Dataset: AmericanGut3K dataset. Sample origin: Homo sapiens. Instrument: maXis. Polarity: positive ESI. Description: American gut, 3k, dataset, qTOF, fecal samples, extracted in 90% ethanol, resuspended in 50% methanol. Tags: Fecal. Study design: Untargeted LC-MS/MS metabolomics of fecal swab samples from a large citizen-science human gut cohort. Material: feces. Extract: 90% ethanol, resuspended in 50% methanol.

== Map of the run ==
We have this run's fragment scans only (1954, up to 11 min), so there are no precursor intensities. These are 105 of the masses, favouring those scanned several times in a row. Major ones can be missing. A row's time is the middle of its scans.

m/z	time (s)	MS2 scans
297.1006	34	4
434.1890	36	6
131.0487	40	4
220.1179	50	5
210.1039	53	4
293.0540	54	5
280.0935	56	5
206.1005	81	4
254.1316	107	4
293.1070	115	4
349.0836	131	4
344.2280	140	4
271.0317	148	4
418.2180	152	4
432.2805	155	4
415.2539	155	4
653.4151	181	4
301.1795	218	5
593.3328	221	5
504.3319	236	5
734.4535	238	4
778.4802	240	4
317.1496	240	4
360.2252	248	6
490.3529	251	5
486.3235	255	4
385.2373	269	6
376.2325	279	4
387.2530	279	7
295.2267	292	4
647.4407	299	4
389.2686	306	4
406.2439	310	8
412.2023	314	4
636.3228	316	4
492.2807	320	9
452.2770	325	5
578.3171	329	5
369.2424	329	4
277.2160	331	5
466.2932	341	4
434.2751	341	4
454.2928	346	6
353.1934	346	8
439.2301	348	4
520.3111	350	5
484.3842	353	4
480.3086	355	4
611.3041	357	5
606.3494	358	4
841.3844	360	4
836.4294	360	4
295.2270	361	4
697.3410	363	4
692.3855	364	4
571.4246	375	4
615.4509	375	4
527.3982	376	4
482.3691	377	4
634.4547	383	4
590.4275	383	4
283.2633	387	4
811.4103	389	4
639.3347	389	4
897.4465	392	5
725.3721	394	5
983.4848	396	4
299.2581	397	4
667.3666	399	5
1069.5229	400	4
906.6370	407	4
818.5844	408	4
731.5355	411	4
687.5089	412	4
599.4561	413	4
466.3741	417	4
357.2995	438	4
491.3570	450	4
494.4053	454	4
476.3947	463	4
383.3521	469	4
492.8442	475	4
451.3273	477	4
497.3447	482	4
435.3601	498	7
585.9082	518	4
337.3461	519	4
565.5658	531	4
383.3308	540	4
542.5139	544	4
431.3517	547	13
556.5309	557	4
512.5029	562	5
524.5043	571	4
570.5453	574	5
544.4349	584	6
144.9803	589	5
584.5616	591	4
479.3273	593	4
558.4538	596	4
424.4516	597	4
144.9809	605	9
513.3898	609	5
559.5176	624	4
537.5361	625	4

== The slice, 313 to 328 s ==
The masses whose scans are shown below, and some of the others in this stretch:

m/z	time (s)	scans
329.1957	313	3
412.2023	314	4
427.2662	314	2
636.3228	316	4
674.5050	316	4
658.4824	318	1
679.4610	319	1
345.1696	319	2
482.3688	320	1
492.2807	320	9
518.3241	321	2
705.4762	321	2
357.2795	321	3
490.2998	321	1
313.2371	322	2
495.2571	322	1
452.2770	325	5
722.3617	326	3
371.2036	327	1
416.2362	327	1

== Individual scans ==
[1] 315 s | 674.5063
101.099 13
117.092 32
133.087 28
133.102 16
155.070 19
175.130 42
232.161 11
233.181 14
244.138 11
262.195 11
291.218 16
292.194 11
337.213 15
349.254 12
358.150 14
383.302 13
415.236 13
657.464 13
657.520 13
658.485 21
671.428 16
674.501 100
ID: Composition C33H72NO12+; not identified further. This scan alone may not settle the call.

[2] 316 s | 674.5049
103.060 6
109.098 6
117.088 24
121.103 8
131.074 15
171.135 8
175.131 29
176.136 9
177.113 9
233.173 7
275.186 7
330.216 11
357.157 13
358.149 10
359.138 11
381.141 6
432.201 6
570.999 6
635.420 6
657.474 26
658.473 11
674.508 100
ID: Composition C33H72NO12+; not identified further. This scan alone may not settle the call.

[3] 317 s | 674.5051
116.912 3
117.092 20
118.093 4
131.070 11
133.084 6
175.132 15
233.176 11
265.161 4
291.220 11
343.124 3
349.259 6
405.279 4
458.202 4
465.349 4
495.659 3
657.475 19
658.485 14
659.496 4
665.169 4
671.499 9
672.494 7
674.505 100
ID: Composition C33H72NO12+; not identified further. This scan alone may not settle the call.

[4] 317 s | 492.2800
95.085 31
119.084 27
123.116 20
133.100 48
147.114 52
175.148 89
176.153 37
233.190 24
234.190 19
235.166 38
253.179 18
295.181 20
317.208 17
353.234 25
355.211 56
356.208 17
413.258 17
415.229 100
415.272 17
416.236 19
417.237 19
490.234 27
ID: Composition C23H42NO10+; not identified further. This scan alone may not settle the call.

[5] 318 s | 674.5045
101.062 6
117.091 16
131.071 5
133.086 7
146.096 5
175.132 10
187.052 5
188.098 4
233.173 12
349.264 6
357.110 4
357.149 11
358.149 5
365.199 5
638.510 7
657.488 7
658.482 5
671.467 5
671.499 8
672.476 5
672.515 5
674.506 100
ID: Composition C33H72NO12+; not identified further. This scan alone may not settle the call.

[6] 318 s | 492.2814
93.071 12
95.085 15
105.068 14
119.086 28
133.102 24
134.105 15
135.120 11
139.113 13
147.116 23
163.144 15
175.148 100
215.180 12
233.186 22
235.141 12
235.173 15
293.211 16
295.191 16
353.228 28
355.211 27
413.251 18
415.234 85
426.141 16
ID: Likely formula C23H38O10 ([M+NH4]+, ion C23H42NO10+). This scan alone may not settle the call.
Assigned peaks:
- 415.234 C21H35O8+ (C2H7NO2 lost)
- 413.251 C22H37O7+ (CH5NO3 lost)
- 355.211 C19H31O6+
- 295.191 C17H27O4+
- 293.211 C18H29O3+
- 215.180 C16H23+
- 175.148 C13H19+
- 147.116 C11H15+
- 119.086 C9H11+
- 95.085 C7H11+
- 93.071 C7H9+

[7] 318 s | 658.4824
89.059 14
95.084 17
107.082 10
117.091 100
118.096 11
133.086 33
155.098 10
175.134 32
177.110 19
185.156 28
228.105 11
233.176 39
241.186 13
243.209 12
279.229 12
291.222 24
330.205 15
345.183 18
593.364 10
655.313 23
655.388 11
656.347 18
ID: Small ions: 89.059 C4H9O2+.

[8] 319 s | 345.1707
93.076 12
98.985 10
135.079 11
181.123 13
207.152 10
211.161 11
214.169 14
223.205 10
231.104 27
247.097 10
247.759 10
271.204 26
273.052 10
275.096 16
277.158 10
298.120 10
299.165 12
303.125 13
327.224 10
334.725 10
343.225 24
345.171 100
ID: Tentative composition C20H25O5+. The call may need more than this one scan. Much of the strong signal is not assigned to this ion.

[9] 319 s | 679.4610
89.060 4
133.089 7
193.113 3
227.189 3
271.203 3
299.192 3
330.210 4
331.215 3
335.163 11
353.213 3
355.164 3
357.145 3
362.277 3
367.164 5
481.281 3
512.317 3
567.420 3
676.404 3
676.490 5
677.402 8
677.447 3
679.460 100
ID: Composition C33H68NaO12+; not identified further. Another ion of the same compound would help confirm this.

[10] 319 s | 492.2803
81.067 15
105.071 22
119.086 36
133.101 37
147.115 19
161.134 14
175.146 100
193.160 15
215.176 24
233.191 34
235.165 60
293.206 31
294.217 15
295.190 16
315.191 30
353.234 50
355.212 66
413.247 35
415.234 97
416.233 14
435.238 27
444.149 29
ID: Tentative composition C23H42NO10+. This scan alone may not settle the call.

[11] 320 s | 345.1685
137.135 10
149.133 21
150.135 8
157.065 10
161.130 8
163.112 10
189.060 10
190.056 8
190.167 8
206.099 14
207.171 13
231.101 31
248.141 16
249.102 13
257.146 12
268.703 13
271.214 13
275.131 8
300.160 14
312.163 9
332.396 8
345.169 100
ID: Tentative composition C20H25O5+.

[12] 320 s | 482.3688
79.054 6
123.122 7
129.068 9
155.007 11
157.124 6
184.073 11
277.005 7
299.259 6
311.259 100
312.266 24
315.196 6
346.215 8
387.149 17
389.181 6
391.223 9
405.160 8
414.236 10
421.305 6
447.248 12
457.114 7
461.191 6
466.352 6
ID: Tentative composition C24H52NO8+. This scan alone may not settle the call. Much of the strong signal is not assigned to this ion.

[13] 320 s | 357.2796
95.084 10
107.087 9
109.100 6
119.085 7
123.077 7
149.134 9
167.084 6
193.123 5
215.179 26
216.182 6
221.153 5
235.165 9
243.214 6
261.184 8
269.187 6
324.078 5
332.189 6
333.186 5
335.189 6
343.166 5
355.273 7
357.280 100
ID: Tentative composition C24H37O2+. This scan alone may not settle the call.

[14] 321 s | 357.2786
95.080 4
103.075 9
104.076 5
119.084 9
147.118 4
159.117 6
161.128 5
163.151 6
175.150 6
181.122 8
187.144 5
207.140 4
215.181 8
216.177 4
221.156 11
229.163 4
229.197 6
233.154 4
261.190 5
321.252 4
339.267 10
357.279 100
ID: Composition C24H37O2+; not identified further.

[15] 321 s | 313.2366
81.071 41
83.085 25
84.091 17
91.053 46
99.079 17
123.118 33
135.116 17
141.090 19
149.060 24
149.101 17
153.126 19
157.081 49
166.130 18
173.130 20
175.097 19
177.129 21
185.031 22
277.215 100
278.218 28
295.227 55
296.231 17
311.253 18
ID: Likely formula C18H32O4 ([M+H]+, ion C18H33O4+).

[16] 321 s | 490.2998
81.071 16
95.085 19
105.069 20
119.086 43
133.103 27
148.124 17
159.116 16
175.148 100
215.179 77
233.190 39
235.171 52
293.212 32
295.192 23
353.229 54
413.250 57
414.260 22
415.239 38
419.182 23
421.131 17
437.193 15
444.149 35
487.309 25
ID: Tentative composition C24H44NO9+. This scan alone may not settle the call.
Assigned peaks:
- 414.260 C22H38O7+•
- 413.250 C22H37O7+ (C2H7NO2 lost)
- 353.229 C20H33O5+
- 293.212 C18H29O3+
- 233.190 C16H25O+
- 215.179 C16H23+
- 175.148 C13H19+
- 159.116 C12H15+
- 148.124 C11H16+•
- 105.069 C8H9+
- 95.085 C7H11+
- 81.071 C6H9+

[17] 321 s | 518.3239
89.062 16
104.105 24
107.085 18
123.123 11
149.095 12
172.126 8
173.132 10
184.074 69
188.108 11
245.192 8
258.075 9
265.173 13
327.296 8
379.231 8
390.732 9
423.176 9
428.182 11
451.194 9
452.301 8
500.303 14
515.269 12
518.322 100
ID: Tentatively the lipid LPC 18:3 (C26H48NO7P, [M+H]+).

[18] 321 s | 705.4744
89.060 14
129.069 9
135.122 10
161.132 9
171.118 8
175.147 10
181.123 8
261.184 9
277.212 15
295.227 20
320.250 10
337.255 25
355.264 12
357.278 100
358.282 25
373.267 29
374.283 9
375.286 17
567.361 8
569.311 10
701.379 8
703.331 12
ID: Small ions: 171.118 C13H15+, 161.132 C12H17+, 89.060 C4H9O2+.

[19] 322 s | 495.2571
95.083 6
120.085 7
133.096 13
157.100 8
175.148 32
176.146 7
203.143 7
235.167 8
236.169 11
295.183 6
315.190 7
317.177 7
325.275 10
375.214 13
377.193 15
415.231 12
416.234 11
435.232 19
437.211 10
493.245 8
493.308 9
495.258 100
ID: Tentative composition C24H40NaO9+. This scan alone may not settle the call.
Assigned peaks:
- 495.258 precursor
- 437.211 C21H34NaO8+ (C3H6O lost)
- 435.232 C22H36NaO7+ (C2H4O2 lost)
- 325.275 C20H37O3+
- 203.143 C14H19O+
- 175.148 C13H19+
- 157.100 C12H13+

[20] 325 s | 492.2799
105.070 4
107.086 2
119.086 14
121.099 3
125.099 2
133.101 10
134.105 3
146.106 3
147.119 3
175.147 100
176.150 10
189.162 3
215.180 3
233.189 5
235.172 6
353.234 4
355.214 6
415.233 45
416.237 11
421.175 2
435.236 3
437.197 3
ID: Likely formula C23H38O10 ([M+NH4]+, ion C23H42NO10+). Class: Carboxylic acids and derivatives.
Assigned peaks:
- 415.233 C21H35O8+ (C2H7NO2 lost)
- 353.234 C20H33O5+
- 233.189 C16H25O+
- 175.147 C13H19+
- 119.086 C9H11+
- 105.070 C8H9+
Possible structures for C23H38O10 [M+NH4]+ (probability):
- (4,6,7,9-tetraacetyloxy-5-propyldecan-2-yl) acetate, CCCC(C(CC(C)OC(C)=O)OC(C)=O)C(OC(C)=O)C(CC(C)OC(C)=O)OC(C)=O 9%
- CCCC(CC(CC(CC(CC(C)OC(C)=O)OC(C)=O)OC(C)=O)OC(C)=O)OC(C)=O (in silico) 5%
- other 86%

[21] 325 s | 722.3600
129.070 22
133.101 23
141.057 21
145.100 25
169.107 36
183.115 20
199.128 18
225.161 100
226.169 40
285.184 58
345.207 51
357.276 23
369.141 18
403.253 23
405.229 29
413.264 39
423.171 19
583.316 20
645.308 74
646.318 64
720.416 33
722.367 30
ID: Tentative composition C33H56NO16+. This scan alone may not settle the call.

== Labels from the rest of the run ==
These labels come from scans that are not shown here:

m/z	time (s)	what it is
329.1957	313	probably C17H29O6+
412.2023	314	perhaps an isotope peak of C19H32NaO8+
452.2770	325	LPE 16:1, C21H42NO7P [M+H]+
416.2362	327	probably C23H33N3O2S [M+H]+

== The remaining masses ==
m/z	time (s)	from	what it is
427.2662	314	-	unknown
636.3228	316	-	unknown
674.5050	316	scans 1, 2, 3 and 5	probably C33H72NO12+
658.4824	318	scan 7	unknown
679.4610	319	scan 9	probably C33H68NaO12+
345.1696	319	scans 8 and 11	tentatively C20H25O5+ (the spectrum may be mixed)
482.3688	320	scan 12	tentatively C24H52NO8+ (the spectrum may be mixed)
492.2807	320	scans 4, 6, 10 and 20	probably C23H38O10 [M+NH4]+
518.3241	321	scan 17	tentatively LPC 18:3, C26H48NO7P [M+H]+
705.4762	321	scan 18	unknown
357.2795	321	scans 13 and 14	tentatively C24H37O2+
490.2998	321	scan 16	tentatively C24H44NO9+
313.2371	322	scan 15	probably C18H32O4 [M+H]+
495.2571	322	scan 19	tentatively C24H40NaO9+
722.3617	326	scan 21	tentatively C33H56NO16+
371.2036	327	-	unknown